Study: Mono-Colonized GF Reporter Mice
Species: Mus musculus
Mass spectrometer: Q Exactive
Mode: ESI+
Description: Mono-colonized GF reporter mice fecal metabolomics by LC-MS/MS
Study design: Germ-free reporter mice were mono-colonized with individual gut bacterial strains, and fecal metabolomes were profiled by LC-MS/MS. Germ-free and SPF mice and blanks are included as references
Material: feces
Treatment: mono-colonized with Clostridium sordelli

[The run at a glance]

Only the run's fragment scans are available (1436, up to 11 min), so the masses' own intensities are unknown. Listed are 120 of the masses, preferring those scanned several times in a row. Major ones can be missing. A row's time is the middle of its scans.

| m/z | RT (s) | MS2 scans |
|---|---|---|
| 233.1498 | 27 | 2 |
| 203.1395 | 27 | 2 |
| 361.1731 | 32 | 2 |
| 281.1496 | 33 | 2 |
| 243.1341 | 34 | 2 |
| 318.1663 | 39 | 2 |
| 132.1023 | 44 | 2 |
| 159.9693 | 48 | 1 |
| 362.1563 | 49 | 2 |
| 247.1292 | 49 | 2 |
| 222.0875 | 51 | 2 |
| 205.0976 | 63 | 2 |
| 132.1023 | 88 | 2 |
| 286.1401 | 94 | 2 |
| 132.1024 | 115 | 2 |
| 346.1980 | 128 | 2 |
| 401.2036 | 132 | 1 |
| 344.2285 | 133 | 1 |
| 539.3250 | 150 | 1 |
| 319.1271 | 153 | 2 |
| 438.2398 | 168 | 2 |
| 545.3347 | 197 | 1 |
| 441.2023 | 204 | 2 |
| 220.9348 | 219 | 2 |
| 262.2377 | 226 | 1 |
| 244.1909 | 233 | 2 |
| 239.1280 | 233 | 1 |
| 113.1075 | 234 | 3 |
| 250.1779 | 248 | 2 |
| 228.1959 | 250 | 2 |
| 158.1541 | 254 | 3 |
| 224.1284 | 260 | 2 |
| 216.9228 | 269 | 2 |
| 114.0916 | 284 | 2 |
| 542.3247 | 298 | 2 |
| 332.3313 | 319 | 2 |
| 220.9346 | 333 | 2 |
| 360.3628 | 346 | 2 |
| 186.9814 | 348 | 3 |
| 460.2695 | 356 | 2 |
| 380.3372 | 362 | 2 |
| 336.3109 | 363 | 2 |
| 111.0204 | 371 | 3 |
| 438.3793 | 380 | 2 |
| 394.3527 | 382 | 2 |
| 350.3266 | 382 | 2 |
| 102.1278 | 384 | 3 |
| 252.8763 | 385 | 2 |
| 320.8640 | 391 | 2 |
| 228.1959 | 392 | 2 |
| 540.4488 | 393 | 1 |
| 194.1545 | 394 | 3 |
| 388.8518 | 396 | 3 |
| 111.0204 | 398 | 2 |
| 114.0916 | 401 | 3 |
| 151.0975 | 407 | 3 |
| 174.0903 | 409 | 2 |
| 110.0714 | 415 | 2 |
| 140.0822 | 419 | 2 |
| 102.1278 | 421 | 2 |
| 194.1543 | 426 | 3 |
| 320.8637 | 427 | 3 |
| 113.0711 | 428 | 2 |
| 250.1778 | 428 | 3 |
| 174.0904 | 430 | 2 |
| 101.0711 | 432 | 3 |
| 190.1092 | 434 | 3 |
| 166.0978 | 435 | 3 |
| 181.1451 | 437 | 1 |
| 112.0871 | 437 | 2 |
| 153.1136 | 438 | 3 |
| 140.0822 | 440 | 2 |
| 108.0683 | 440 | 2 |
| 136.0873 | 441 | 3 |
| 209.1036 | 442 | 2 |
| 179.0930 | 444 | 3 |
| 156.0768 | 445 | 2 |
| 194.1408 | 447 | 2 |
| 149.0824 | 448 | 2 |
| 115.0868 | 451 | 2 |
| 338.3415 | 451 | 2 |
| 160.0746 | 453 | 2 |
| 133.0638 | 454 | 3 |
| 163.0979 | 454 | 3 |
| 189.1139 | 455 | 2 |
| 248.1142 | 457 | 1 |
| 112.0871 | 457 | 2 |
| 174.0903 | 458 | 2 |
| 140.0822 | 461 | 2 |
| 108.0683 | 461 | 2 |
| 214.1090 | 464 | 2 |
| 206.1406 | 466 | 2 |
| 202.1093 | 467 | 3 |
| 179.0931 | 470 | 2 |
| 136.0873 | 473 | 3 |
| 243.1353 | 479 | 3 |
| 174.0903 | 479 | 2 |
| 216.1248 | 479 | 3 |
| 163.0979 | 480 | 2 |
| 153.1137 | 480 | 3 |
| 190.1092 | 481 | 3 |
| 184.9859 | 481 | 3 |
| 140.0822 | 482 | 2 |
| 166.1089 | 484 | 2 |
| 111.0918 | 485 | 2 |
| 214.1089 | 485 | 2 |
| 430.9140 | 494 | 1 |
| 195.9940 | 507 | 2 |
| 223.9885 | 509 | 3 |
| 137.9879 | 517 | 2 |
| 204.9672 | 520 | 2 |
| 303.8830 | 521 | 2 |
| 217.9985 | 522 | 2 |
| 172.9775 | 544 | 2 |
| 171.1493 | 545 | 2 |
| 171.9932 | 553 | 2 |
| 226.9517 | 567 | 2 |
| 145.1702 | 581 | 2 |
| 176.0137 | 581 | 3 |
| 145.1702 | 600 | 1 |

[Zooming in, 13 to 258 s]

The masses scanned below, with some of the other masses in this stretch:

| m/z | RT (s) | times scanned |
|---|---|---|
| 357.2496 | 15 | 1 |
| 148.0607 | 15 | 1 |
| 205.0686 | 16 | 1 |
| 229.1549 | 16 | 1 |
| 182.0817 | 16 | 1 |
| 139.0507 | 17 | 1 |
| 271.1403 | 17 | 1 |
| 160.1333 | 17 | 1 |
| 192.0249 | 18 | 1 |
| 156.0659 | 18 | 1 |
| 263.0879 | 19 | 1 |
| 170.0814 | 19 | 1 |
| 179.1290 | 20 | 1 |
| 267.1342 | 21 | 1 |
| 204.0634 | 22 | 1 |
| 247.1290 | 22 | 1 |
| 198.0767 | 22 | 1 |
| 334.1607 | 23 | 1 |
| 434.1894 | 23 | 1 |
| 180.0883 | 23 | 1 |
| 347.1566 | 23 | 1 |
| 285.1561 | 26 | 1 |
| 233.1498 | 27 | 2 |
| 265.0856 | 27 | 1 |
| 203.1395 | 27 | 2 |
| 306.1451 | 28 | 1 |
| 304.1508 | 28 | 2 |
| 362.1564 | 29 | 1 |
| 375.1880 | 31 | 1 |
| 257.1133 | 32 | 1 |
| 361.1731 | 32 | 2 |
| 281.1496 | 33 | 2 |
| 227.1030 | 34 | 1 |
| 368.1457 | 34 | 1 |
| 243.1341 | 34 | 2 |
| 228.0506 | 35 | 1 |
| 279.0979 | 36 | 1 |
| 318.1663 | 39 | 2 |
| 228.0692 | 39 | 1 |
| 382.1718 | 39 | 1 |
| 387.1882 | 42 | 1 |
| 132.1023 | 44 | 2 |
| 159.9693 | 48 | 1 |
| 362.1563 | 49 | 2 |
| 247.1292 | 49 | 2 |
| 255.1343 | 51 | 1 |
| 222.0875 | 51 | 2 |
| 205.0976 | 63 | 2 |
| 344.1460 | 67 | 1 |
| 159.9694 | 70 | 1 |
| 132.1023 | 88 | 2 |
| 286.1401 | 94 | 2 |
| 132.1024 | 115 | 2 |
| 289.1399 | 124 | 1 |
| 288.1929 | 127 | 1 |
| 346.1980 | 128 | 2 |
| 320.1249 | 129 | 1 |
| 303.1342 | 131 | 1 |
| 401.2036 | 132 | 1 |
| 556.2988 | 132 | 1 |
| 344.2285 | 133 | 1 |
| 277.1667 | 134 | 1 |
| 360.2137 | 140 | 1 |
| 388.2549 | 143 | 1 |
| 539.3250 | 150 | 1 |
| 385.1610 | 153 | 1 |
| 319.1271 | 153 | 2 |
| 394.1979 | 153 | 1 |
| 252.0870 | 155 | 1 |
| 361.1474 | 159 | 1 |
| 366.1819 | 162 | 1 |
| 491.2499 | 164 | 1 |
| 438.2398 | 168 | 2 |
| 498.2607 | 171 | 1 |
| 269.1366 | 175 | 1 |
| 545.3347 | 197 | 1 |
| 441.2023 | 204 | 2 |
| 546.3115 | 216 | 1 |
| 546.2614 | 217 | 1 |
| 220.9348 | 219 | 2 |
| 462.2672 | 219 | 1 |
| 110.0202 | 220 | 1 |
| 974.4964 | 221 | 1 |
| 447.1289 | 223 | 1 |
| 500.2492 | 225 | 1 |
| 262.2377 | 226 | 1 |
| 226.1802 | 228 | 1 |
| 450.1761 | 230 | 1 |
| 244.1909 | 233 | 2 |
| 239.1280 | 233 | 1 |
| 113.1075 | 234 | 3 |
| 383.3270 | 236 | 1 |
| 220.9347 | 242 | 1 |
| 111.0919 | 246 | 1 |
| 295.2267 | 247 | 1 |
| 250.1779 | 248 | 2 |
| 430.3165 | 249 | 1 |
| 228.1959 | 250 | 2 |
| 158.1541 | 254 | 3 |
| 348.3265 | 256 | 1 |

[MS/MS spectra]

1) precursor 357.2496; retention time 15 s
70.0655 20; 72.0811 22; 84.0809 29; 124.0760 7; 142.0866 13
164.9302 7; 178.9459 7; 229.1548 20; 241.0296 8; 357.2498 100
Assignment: Best ion formula, uncertain: C17H33N4O4+. A better scan would help confirm this.
Peaks: m/z 70.0655 C4H8N+ | m/z 72.0811 C4H10N+ | m/z 84.0809 C5H10N+ | m/z 124.0760 C7H10NO+ | m/z 142.0866 C7H12NO2+ | m/z 229.1548 C11H21N2O3+ | m/z 357.2498 precursor

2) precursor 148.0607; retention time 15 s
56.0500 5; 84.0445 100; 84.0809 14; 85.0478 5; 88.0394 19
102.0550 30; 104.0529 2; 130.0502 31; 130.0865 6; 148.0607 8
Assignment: Putatively glutamic acid (C5H9NO4, [M+H]+): NC(CCC(=O)O)C(=O)O.
Peaks: m/z 56.0500 C3H6N+ loss of C2H4O4 | m/z 84.0445 C4H6NO+ loss of CH2O2 + H2O | m/z 102.0550 C4H8NO2+ loss of CH2O2 | m/z 130.0502 C5H8NO3+ loss of H2O | m/z 148.0607 precursor

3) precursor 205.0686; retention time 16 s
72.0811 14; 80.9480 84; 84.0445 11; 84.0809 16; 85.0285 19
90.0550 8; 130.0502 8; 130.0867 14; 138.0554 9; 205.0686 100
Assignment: By mass alone: 130.0502 C5H8NO3+, 84.0809 C5H10N+, 84.0445 C4H6NO+.

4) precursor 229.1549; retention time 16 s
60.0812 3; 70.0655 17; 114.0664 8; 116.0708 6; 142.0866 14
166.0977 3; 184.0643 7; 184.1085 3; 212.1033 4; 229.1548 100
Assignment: Likely formula C11H20N2O3 ([M+H]+, ion C11H21N2O3+).
Peaks: m/z 60.0812 C3H10N+ | m/z 70.0655 C4H8N+ | m/z 116.0708 C5H10NO2+ | m/z 142.0866 C7H12NO2+ loss of C4H9NO | m/z 229.1548 precursor

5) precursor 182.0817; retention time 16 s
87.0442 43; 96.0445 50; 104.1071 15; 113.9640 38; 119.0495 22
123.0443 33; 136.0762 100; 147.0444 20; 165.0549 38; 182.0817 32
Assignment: Tentatively Tyrosine, NC(Cc1ccc(O)cc1)C(=O)O (C9H11NO3, [M+H]+).
Structure candidates for C9H11NO3 [M+H]+, most likely first: Tyrosine, NC(Cc1ccc(O)cc1)C(=O)O (0.68) | none of these (0.32)
Peaks: m/z 87.0442 C4H7O2+ loss of C5H5NO | m/z 96.0445 C5H6NO+ loss of C4H6O2 | m/z 119.0495 C8H7O+ loss of CH5NO2 | m/z 123.0443 C7H7O2+ loss of C2H5NO | m/z 136.0762 C8H10NO+ loss of CH2O2 | m/z 147.0444 C9H7O2+ loss of H2O + NH3 | m/z 165.0549 C9H9O3+ loss of NH3 | m/z 182.0817 precursor

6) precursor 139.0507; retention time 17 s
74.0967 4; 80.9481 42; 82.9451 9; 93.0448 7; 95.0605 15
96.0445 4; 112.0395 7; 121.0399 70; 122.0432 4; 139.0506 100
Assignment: Tentatively Urocanic acid, O=C(O)C=Cc1cnc[nH]1 (C6H6N2O2, [M+H]+).
Structure candidates for C6H6N2O2 [M+H]+, most likely first: Urocanic acid, O=C(O)C=Cc1cnc[nH]1 (0.65) | 2-methanimidoyl-1H-pyrrole-3-carboxylic acid, N=Cc1[nH]ccc1C(=O)O (0.04) | 2-(1H-pyrimidin-6-ylidene)acetic acid, O=C(O)C=C1C=CN=CN1 (0.04) | none of these (0.27)
Peaks: m/z 93.0448 C5H5N2+ loss of CH2O2 | m/z 95.0605 C5H7N2+ loss of CO2 | m/z 96.0445 C5H6NO+ loss of HNCO | m/z 112.0395 C5H6NO2+ loss of HCN | m/z 121.0399 C6H5N2O+ loss of H2O | m/z 139.0506 precursor

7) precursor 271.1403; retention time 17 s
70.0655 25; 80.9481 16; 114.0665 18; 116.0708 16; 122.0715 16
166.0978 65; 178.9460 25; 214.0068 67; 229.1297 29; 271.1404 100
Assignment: Ion formula C11H19N4O4+; adduct and structure open. Class: Carboxylic acids and derivatives.
Peaks: m/z 70.0655 C4H8N+ | m/z 114.0665 C4H8N3O+ | m/z 116.0708 C5H10NO2+ | m/z 122.0715 C6H8N3+ | m/z 166.0978 C8H12N3O+ | m/z 229.1297 C9H17N4O3+ loss of C2H2O | m/z 271.1404 precursor

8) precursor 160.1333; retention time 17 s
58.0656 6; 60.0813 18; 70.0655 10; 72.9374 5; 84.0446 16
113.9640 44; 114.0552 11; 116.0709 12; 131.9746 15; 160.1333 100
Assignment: Ion formula C8H18NO2+; adduct and structure open.

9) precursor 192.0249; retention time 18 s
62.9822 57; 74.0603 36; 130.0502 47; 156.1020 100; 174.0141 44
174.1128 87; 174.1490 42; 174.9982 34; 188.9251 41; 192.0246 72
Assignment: Appears at about the same time as scan 2, and together they fit one molecule, C5H9NO4, as [M+H]+ there and [M+2Na-H]+ here. Going by this scan only: Mass differences fit NH3 to 174.9982, H2O to 174.0141, C5H7NO3 to 62.9822.

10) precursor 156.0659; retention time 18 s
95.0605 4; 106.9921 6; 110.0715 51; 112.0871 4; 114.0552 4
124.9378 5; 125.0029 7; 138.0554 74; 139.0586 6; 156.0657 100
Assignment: Best ion formula, uncertain: C7H10NO3+. The call may need more than this one scan.
Peaks: m/z 114.0552 C5H8NO2+ loss of C2H2O | m/z 138.0554 C7H8NO2+ loss of H2O | m/z 156.0657 precursor

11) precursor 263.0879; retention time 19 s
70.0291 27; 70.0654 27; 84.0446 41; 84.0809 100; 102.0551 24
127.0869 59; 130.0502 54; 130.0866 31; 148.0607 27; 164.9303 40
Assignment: Tentatively Asp-Glu, NC(CC(=O)O)C(=O)NC(CCC(=O)O)C(=O)O or a related isomer (C9H14N2O7, [M+H]+).
Peaks: m/z 70.0291 C3H4NO+ | m/z 70.0654 C4H8N+ | m/z 84.0446 C4H6NO+ | m/z 84.0809 C5H10N+ | m/z 102.0551 C4H8NO2+ | m/z 127.0869 C6H11N2O+ | m/z 130.0502 C5H8NO3+ | m/z 130.0866 C6H12NO2+ | m/z 148.0607 C5H10NO4+

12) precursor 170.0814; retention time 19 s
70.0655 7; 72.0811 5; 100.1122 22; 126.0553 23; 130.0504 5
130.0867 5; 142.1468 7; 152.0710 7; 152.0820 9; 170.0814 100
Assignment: Best ion formula, uncertain: C8H12NO3+.
Peaks: m/z 70.0655 C4H8N+ | m/z 72.0811 C4H10N+ loss of C4H2O3 | m/z 126.0553 C6H8NO2+ loss of C2H4O | m/z 130.0504 C5H8NO3+ loss of C3H4 | m/z 152.0710 C8H10NO2+ loss of H2O | m/z 170.0814 precursor

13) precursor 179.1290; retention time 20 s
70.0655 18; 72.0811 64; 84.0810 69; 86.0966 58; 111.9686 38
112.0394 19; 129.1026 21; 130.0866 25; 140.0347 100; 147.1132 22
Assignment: By mass alone: 84.0810 C5H10N+, 72.0811 C4H10N+, 70.0655 C4H8N+.

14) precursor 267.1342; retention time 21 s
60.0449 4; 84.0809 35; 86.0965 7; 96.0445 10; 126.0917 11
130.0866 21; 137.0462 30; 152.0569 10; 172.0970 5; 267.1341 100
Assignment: Ion formula C13H19N2O4+; adduct and structure open. A better scan would help confirm this.
Structure candidates for C13H18N2O4 [M+H]+, most likely first: CC(=O)NC(CCCCn1ccc(=O)cc1)C(=O)O (in silico) (0.10) | CC(=O)NC(CCCC[n+]1cccc(O)c1)C(=O)[O-] (in silico) (0.03) | none of these (0.87)
Peaks: m/z 60.0449 C2H6NO+ | m/z 84.0809 C5H10N+ | m/z 86.0965 C5H12N+ | m/z 96.0445 C5H6NO+ | m/z 126.0917 C7H12NO+ | m/z 130.0866 C6H12NO2+ | m/z 172.0970 C8H14NO3+ loss of C5H5NO | m/z 267.1341 precursor

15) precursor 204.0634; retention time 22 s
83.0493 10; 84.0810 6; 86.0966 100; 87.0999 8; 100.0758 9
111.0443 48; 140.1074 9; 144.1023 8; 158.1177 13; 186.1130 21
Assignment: Best ion formula, uncertain: C6H10N3O5+. Possibly formed in the source. Some main peaks are unassigned, so the spectrum may be mixed.

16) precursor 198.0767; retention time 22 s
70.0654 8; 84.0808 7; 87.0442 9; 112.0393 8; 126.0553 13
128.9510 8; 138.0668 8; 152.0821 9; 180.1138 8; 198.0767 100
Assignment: Best ion formula, uncertain: C9H12NO4+.
Structure candidates for C9H11NO4 [M+H]+, most likely first: alapyridaine, CC(C(=O)[O-])[n+]1cc(O)ccc1CO (0.09) | 1-(2-methylprop-2-enoyl)-5-oxopyrrolidine-2-carboxylic acid, C=C(C)C(=O)N1C(=O)CCC1C(=O)O (0.07) | none of these (0.84)
Peaks: m/z 70.0654 C4H8N+ | m/z 84.0808 C5H10N+ | m/z 87.0442 C4H7O2+ | m/z 112.0393 C5H6NO2+ loss of C4H6O2 | m/z 126.0553 C6H8NO2+ loss of C3H4O2 | m/z 138.0668 C8H10O2+• | m/z 198.0767 precursor

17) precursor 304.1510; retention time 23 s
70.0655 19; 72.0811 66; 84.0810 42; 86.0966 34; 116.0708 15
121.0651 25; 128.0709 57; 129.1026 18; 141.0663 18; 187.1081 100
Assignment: Likely formula C12H21N3O6 ([M+H]+, ion C12H22N3O6+). Class: Carboxylic acids and derivatives. A better scan would help confirm this.
Peaks: m/z 70.0655 C4H8N+ | m/z 72.0811 C4H10N+ | m/z 84.0810 C5H10N+ | m/z 86.0966 C5H12N+ | m/z 116.0708 C5H10NO2+ | m/z 121.0651 C8H9O+ | m/z 128.0709 C6H10NO2+ | m/z 129.1026 C6H13N2O+ | m/z 141.0663 C6H9N2O2+ | m/z 187.1081 C8H15N2O3+

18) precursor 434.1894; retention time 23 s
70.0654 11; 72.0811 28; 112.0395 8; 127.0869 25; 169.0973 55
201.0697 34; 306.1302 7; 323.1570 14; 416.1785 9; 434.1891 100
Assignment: Likely formula C17H31N5O4S2 ([M+H]+, ion C17H32N5O4S2+).
Peaks: m/z 70.0654 C4H8N+ | m/z 72.0811 C4H10N+ | m/z 112.0395 C5H6NO2+ | m/z 127.0869 C6H11N2O+ | m/z 169.0973 C8H13N2O2+ | m/z 306.1302 C12H24N3O2S2+ | m/z 323.1570 C12H27N4O2S2+ | m/z 416.1785 C17H30N5O3S2+ loss of H2O | m/z 434.1891 precursor

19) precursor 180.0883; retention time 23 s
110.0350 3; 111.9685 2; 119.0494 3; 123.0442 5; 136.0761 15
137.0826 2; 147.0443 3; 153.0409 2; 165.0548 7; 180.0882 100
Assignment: Best ion formula, uncertain: C7H10N5O+.

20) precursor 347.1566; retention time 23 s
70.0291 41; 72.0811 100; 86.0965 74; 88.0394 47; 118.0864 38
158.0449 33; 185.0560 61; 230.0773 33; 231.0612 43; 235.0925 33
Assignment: Likely formula C13H22N4O7 ([M+H]+, ion C13H23N4O7+).
Structure candidates for C13H22N4O7 [M+H]+, most likely first: Asp-Asn-Val, CC(C)C(NC(=O)C(CC(N)=O)NC(=O)C(N)CC(=O)O)C(=O)O (0.07) | Asn-Asp-Val, CC(C)C(NC(=O)C(CC(=O)O)NC(=O)C(N)CC(N)=O)C(=O)O (0.06) | none of these (0.87)
Peaks: m/z 70.0291 C3H4NO+ | m/z 72.0811 C4H10N+ | m/z 86.0965 C5H12N+ | m/z 88.0394 C3H6NO2+ | m/z 118.0864 C5H12NO2+ | m/z 158.0449 C6H8NO4+ | m/z 185.0560 C7H9N2O4+ | m/z 230.0773 C8H12N3O5+ | m/z 231.0612 C8H11N2O6+ | m/z 235.0925 C8H15N2O6+

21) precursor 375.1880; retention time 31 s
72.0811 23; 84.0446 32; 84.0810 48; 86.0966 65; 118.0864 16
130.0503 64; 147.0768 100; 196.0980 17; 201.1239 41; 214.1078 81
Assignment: Likely formula C15H26N4O7 ([M+H]+, ion C15H27N4O7+).
Peaks: m/z 72.0811 C4H10N+ | m/z 84.0446 C4H6NO+ | m/z 84.0810 C5H10N+ | m/z 86.0966 C5H12N+ | m/z 118.0864 C5H12NO2+ | m/z 130.0503 C5H8NO3+ | m/z 147.0768 C5H11N2O3+ | m/z 196.0980 C10H14NO3+ | m/z 201.1239 C9H17N2O3+ | m/z 214.1078 C10H16NO4+

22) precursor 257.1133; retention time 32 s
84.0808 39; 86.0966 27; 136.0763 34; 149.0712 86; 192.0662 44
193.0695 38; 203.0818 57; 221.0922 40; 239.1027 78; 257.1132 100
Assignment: Likely formula C11H16N2O5 ([M+H]+, ion C11H17N2O5+).
Peaks: m/z 84.0808 C5H10N+ | m/z 86.0966 C5H12N+ | m/z 136.0763 C8H10NO+ | m/z 149.0712 C8H9N2O+ | m/z 192.0662 C10H10NO3+ | m/z 203.0818 C11H11N2O2+ loss of 3 H2O | m/z 221.0922 C11H13N2O3+ loss of 2 H2O | m/z 239.1027 C11H15N2O4+ loss of H2O | m/z 257.1132 precursor

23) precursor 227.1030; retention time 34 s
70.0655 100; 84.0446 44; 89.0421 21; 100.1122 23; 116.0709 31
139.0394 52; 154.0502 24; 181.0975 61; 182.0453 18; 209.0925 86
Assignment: Likely formula C10H14N2O4 ([M+H]+, ion C10H15N2O4+). Class: Carboxylic acids and derivatives.
Peaks: m/z 70.0655 C4H8N+ | m/z 84.0446 C4H6NO+ | m/z 116.0709 C5H10NO2+ | m/z 139.0394 C7H7O3+ loss of C3H8N2O | m/z 154.0502 C7H8NO3+ loss of C3H7NO | m/z 181.0975 C9H13N2O2+ loss of CH2O2 | m/z 182.0453 C8H8NO4+ loss of C2H7N | m/z 209.0925 C10H13N2O3+ loss of H2O

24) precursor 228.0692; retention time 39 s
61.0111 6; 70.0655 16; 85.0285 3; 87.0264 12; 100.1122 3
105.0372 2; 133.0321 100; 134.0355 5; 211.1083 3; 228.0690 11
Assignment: Best ion formula, uncertain: C10H14NO3S+.
Structure candidates for C10H14NO3S [M]+, most likely first: CSCCC(C(=O)O)[n+]1cccc(O)c1 (in silico) (0.17) | none of these (0.83)
Peaks: m/z 61.0111 C2H5S+ | m/z 70.0655 C4H8N+ | m/z 87.0264 C4H7S+ | m/z 133.0321 C5H9O2S+ loss of C5H5NO | m/z 228.0690 precursor

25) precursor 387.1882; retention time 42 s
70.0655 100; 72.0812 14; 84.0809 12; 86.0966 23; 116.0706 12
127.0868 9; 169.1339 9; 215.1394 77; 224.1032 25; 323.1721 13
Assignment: Likely formula C16H26N4O7 ([M+H]+, ion C16H27N4O7+).
Structure candidates for C16H26N4O7 [M+H]+, most likely first: CC(C)C(NC(=O)C1CCCN1C(=O)CNC(=O)C(N)CC(=O)O)C(=O)O (in silico) (0.19) | none of these (0.81)
Peaks: m/z 70.0655 C4H8N+ | m/z 72.0812 C4H10N+ | m/z 84.0809 C5H10N+ | m/z 86.0966 C5H12N+ | m/z 116.0706 C5H10NO2+ | m/z 127.0868 C6H11N2O+ | m/z 169.1339 C9H17N2O+ | m/z 215.1394 C10H19N2O3+ | m/z 224.1032 C10H14N3O3+ | m/z 323.1721 C15H23N4O4+ loss of CH2O2 + H2O

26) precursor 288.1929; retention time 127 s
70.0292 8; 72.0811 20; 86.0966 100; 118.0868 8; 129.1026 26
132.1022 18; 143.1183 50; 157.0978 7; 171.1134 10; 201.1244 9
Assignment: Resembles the [M+H]+ spectrum of Gly-Ile (CCC(C)C(NC(=O)CN)C(=O)O, m/z 189.1234); the precursor differs by +C5H9NO. So [M+H]+ of C13H25N3O4. Treat the relationship as a lead only.
Peaks: m/z 72.0811 C4H10N+ | m/z 86.0966 C5H12N+ | m/z 118.0868 C5H12NO2+ | m/z 129.1026 C6H13N2O+ | m/z 132.1022 C6H14NO2+ | m/z 143.1183 C7H15N2O+ | m/z 171.1134 C8H15N2O2+ | m/z 201.1244 C9H17N2O3+ loss of C4H9NO

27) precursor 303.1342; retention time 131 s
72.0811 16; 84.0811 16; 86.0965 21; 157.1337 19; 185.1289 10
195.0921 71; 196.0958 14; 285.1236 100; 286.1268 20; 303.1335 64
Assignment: Likely formula C16H18N2O4 ([M+H]+, ion C16H19N2O4+).
Structure candidates for C16H18N2O4 [M+H]+, most likely first: Aspergillspin B, OCC(O)C(O)CC(O)c1nccc2c1[nH]c1ccccc12 (0.52) | none of these (0.48)
Peaks: m/z 72.0811 C4H10N+ | m/z 84.0811 C5H10N+ | m/z 86.0965 C5H12N+ | m/z 195.0921 C13H11N2+ | m/z 285.1236 C16H17N2O3+ loss of H2O | m/z 303.1335 precursor

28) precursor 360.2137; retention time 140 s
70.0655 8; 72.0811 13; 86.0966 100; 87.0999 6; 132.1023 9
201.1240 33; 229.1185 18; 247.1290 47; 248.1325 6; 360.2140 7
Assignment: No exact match. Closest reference: Leu-Glu, CC(C)CC(N)C(=O)NC(CCC(=O)O)C(=O)O ([M+H]+ 261.1445), shifted by +99.0684 (+C5H9NO). That gives C16H29N3O6 ([M+H]+). Reads as a valine-size residue added. The scaffold is a hypothesis.
Peaks: m/z 70.0655 C4H8N+ | m/z 72.0811 C4H10N+ | m/z 86.0966 C5H12N+ | m/z 201.1240 C9H17N2O3+ | m/z 229.1185 C10H17N2O4+ | m/z 247.1290 C10H19N2O5+ | m/z 360.2140 precursor

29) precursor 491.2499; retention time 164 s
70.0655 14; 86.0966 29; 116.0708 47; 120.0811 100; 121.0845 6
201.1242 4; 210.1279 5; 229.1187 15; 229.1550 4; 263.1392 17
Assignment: Likely formula C24H34N4O7 ([M+H]+, ion C24H35N4O7+).
Peaks: m/z 70.0655 C4H8N+ | m/z 86.0966 C5H12N+ | m/z 116.0708 C5H10NO2+ | m/z 120.0811 C8H10N+ | m/z 201.1242 C9H17N2O3+ | m/z 210.1279 C15H16N+ | m/z 229.1187 C10H17N2O4+ | m/z 229.1550 C11H21N2O3+ | m/z 263.1392 C14H19N2O3+

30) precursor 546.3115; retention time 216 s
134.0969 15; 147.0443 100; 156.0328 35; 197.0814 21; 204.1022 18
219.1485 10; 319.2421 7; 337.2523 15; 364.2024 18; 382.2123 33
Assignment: Likely formula C27H47NO8S ([M+H]+, ion C27H48NO8S+). A better scan would help confirm this.
Structure candidates for C27H47NO8S [M+H]+, most likely first: CC(CCC(=O)NC(CO)CS(=O)(=O)O)C1CCC2C3C(O)CC4CC(O)CCC4(C)C3CC(O)C12C (0.28) | none of these (0.72)
Peaks: m/z 134.0969 C9H12N+ | m/z 147.0443 C9H7O2+ | m/z 156.0328 C3H10NO4S+ | m/z 197.0814 C10H13O4+ | m/z 204.1022 C12H14NO2+ | m/z 319.2421 C24H31+ | m/z 337.2523 C24H33O+ | m/z 382.2123 C24H30O4+•

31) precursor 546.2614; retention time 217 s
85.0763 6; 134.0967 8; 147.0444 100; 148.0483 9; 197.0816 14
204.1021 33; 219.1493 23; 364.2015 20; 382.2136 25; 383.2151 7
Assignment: Likely formula C31H35N3O6 ([M+H]+, ion C31H36N3O6+).
Peaks: m/z 85.0763 C4H9N2+ | m/z 134.0967 C9H12N+ | m/z 147.0444 C9H7O2+ | m/z 197.0816 C10H13O4+ | m/z 204.1021 C12H14NO2+ | m/z 219.1493 C13H19N2O+ | m/z 364.2015 C22H26N3O2+ | m/z 382.2136 C22H28N3O3+

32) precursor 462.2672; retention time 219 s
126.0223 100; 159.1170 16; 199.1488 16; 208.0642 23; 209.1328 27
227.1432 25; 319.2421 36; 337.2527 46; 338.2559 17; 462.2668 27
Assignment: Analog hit: Taurodeoxycholic acid | CC(CCC(=O)NCCS(=O)(=O)O)C1CCC2C3CCC4CC(O)CCC4(C)C3CC(O)C12C | [M+H-2H2O]+ | delta -2.0157 | -H2. That gives C26H40NO4S+. Treat the relationship as a lead only.
Peaks: m/z 126.0223 C2H8NO3S+ | m/z 159.1170 C12H15+ | m/z 199.1488 C15H19+ | m/z 208.0642 C7H14NO4S+ | m/z 209.1328 C16H17+ | m/z 227.1432 C16H19O+ | m/z 319.2421 C24H31+ | m/z 337.2527 C24H33O+ | m/z 462.2668 precursor

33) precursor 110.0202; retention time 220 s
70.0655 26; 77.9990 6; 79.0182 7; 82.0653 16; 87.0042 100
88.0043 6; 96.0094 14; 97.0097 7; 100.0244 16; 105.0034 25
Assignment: Likely inorganic or metal-containing ion.

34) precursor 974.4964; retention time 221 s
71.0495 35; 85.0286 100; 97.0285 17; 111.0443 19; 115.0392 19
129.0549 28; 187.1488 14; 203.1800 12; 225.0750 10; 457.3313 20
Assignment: Likely formula C47H72O20 ([M+NH4]+, ion C47H76NO20+).
Structure candidates for C47H72O20 [M+NH4]+, most likely first: CC1OC(OC2C(OC(=O)C34CCC(C)(C)CC3C3=CCC5C6(C)CC(O)C(OC7OC(C(=O)O)C(O)C(O)C7O)C(C)(C(=O)O)C6CCC5(C)C3(C)CC4)OCC(O)C2O)C(O)C(O)C1O (0.19) | none of these (0.81)
Peaks: m/z 71.0495 C4H7O+ | m/z 85.0286 C4H5O2+ | m/z 97.0285 C5H5O2+ | m/z 111.0443 C6H7O2+ | m/z 115.0392 C5H7O3+ | m/z 129.0549 C6H9O3+ | m/z 187.1488 C14H19+ | m/z 203.1800 C15H23+ | m/z 225.0750 C11H13O5+ | m/z 457.3313 C29H45O4+

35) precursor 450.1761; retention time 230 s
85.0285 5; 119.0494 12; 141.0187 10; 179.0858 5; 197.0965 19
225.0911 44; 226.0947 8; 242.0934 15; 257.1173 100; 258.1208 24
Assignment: Likely formula C22H24O9 ([M+NH4]+, ion C22H28NO9+).
Peaks: m/z 85.0285 C4H5O2+ | m/z 119.0494 C8H7O+ | m/z 141.0187 C6H5O4+ | m/z 179.0858 C14H11+ | m/z 197.0965 C14H13O+ | m/z 225.0911 C15H13O2+ | m/z 242.0934 C15H14O3+• | m/z 257.1173 C16H17O3+

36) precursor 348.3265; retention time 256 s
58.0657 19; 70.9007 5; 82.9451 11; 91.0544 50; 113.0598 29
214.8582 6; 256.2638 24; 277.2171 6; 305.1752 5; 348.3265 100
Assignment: Likely formula C23H42NO ([M]+, ion C23H42NO+). Class: Benzene and substituted derivatives.
Structure candidates for C23H42NO [M]+, most likely first: C[N+](C)(CCCCCCCCCCCCCCO)Cc1ccccc1 (in silico) (0.20) | none of these (0.80)
Peaks: m/z 58.0657 C3H8N+ | m/z 91.0544 C7H7+ | m/z 256.2638 C16H34NO+ loss of C7H8 | m/z 348.3265 precursor

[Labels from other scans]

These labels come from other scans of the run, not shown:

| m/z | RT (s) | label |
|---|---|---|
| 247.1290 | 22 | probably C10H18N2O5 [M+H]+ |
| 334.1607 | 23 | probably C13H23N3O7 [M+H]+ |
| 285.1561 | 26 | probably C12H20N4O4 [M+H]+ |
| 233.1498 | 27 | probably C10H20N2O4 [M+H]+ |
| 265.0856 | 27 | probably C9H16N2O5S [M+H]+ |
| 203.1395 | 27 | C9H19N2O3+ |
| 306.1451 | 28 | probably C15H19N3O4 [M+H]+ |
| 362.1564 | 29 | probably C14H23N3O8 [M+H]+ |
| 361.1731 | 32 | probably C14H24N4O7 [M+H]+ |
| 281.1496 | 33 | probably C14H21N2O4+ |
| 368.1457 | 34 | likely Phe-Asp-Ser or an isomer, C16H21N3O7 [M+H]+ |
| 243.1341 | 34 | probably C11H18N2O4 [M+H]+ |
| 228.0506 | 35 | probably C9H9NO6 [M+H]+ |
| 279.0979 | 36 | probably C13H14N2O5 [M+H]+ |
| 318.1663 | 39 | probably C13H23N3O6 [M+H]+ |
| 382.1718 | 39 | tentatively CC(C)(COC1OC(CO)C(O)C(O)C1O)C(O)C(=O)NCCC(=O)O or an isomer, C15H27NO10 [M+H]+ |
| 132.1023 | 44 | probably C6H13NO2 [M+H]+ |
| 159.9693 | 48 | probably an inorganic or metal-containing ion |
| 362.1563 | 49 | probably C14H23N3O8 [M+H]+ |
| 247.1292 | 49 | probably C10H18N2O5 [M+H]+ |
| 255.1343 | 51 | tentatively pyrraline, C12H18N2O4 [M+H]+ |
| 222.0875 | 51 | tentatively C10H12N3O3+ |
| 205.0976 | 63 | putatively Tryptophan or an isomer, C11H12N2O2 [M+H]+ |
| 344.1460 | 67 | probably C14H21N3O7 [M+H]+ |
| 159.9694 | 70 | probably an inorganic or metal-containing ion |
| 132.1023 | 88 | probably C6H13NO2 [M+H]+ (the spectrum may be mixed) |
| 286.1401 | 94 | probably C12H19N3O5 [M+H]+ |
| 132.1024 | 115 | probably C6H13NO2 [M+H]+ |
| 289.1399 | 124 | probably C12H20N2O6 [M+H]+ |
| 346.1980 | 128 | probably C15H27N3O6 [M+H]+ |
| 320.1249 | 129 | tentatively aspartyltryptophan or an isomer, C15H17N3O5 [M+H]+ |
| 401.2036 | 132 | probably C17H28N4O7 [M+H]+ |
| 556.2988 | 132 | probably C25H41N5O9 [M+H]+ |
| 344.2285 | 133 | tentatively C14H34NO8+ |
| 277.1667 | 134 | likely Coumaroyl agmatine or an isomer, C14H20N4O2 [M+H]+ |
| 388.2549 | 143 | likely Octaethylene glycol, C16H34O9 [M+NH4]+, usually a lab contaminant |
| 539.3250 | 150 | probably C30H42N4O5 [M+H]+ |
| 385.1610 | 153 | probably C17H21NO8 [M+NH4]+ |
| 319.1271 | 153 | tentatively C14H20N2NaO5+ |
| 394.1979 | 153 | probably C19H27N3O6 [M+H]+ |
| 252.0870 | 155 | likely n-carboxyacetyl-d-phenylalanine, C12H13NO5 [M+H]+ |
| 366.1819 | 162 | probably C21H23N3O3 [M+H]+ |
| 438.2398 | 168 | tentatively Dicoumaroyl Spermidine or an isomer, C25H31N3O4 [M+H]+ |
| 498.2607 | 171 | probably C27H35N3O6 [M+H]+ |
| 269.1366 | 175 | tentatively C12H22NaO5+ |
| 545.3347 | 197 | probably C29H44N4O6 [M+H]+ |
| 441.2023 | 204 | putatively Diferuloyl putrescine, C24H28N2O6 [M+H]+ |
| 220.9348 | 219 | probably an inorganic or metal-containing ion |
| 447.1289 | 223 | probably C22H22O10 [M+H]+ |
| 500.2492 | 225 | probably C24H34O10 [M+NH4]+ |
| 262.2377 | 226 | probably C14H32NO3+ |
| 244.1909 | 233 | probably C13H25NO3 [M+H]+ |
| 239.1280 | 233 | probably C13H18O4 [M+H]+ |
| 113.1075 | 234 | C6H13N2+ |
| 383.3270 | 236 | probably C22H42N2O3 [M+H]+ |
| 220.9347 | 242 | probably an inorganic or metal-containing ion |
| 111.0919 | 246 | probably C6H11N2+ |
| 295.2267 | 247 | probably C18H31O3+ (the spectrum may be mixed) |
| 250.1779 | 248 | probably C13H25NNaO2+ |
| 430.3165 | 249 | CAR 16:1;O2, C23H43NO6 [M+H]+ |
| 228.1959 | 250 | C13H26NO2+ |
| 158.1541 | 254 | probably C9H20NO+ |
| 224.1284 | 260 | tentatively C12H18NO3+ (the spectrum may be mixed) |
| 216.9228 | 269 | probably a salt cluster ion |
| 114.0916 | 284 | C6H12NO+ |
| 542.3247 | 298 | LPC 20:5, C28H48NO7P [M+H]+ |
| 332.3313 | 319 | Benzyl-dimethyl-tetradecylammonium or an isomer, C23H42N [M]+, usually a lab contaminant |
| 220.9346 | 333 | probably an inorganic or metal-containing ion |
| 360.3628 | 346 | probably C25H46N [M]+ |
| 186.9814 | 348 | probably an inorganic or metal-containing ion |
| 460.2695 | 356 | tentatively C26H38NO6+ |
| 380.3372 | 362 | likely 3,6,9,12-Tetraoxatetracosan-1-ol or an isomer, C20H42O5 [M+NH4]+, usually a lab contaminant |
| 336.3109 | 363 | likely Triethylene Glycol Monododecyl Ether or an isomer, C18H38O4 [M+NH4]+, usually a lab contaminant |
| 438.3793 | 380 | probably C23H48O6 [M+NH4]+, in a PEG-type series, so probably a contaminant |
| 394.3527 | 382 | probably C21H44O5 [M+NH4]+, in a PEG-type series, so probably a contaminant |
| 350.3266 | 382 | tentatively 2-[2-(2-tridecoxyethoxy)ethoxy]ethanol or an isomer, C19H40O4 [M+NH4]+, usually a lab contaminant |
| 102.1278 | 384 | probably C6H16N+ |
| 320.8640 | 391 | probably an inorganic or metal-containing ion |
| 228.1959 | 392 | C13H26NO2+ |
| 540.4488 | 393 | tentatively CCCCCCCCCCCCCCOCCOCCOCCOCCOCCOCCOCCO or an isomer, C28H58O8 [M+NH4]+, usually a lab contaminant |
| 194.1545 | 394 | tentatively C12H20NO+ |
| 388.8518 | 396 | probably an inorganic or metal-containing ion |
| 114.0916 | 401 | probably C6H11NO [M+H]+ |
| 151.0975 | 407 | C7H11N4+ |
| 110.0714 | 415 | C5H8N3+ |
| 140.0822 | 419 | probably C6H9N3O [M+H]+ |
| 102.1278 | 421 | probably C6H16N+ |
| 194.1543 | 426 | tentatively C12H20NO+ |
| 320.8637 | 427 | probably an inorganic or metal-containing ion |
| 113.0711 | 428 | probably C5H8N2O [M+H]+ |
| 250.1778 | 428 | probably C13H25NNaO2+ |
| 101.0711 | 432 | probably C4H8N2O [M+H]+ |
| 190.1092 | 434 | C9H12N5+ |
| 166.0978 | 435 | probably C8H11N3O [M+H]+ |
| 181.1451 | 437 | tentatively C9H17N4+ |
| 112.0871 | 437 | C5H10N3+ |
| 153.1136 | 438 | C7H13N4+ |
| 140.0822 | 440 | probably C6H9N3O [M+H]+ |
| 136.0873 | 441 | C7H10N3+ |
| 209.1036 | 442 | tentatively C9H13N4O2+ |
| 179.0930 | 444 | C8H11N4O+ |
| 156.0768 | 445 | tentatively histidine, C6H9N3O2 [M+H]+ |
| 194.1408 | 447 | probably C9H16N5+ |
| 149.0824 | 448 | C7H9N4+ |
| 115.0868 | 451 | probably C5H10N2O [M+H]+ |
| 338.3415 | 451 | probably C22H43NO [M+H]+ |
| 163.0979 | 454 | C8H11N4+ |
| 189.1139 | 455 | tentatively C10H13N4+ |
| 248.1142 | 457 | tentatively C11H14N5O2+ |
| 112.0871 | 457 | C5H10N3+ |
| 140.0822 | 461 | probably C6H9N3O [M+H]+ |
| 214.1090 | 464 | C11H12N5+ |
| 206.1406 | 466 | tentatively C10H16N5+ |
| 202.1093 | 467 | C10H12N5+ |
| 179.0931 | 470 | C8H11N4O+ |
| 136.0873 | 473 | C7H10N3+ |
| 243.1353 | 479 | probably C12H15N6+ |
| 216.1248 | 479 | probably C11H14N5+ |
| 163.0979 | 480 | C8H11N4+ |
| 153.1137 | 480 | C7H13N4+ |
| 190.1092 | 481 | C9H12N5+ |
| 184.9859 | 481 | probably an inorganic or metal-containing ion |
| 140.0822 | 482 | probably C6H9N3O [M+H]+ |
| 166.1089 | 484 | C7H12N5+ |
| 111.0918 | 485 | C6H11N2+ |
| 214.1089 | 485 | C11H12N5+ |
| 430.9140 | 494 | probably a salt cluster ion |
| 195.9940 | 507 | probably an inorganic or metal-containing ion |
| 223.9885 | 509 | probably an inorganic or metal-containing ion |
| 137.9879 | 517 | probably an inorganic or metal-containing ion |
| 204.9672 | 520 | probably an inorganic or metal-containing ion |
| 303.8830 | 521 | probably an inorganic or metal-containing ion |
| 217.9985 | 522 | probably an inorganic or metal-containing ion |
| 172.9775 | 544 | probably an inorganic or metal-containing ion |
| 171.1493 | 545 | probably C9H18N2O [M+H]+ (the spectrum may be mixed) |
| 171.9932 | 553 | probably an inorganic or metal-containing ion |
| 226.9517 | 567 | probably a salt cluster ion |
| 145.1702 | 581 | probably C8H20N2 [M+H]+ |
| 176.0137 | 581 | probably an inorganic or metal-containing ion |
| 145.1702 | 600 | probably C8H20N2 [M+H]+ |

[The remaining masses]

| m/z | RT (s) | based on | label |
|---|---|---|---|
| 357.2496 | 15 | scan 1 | tentatively C17H33N4O4+ |
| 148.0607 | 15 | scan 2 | putatively glutamic acid, C5H9NO4 [M+H]+ |
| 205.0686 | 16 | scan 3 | unknown |
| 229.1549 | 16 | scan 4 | probably C11H20N2O3 [M+H]+ |
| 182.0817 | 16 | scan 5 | tentatively Tyrosine, C9H11NO3 [M+H]+ |
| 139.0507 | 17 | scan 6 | tentatively Urocanic acid, C6H6N2O2 [M+H]+ |
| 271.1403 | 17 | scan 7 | C11H19N4O4+ |
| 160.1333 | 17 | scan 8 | probably C8H18NO2+ |
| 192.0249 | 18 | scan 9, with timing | probably [M+2Na-H]+ of the molecule that gives 148.0607 (putatively glutamic acid) |
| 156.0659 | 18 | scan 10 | tentatively C7H10NO3+ |
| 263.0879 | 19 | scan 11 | tentatively Asp-Glu or an isomer, C9H14N2O7 [M+H]+ |
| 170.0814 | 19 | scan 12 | tentatively C8H12NO3+ |
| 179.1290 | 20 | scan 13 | unknown |
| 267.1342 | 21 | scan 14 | probably C13H19N2O4+ |
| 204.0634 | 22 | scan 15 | tentatively C6H10N3O5+ (the spectrum may be mixed) |
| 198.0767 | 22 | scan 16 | tentatively C9H12NO4+ |
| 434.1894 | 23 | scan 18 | probably C17H31N5O4S2 [M+H]+ |
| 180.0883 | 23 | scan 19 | tentatively C7H10N5O+ |
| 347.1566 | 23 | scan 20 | probably C13H22N4O7 [M+H]+ |
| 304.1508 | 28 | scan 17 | probably C12H21N3O6 [M+H]+ |
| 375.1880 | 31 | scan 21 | probably C15H26N4O7 [M+H]+ |
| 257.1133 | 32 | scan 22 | probably C11H16N2O5 [M+H]+ |
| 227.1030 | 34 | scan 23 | probably C10H14N2O4 [M+H]+ |
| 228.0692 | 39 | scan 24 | tentatively C10H14NO3S+ |
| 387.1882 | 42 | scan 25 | probably C16H26N4O7 [M+H]+ |
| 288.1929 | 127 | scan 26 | probably C13H25N3O4 [M+H]+ |
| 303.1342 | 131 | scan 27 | probably C16H18N2O4 [M+H]+ |
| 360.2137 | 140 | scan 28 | probably C16H29N3O6 [M+H]+ |
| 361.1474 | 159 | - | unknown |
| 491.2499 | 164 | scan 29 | probably C24H34N4O7 [M+H]+ |
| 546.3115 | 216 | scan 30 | probably C27H47NO8S [M+H]+ |
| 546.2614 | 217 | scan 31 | probably C31H35N3O6 [M+H]+ |
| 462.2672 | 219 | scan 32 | C26H40NO4S+ |
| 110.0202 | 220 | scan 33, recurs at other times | probably an inorganic or metal-containing ion (perhaps background, or a peak's tail) |
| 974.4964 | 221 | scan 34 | probably C47H72O20 [M+NH4]+ |
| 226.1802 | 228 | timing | probably [M+H-H2O]+ of the molecule that gives 244.1909 (C13H25NO3) |
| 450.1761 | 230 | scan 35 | probably C22H24O9 [M+NH4]+ |
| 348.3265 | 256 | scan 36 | probably C23H42NO [M]+ |
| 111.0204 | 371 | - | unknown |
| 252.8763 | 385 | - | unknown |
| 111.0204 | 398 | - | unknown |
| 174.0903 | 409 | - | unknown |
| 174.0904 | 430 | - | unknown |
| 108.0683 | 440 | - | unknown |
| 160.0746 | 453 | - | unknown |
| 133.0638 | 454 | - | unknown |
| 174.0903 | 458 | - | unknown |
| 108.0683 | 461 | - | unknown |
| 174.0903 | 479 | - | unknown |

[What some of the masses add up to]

- At 15 s, 2 masses probably come from one molecule, putatively glutamic acid (C5H9NO4): 148.0607 [M+H]+ and 192.0249 [M+2Na-H]+.
- At 233 s, 2 masses probably come from one molecule, C13H25NO3: 244.1909 [M+H]+ and 226.1802 [M+H-H2O]+.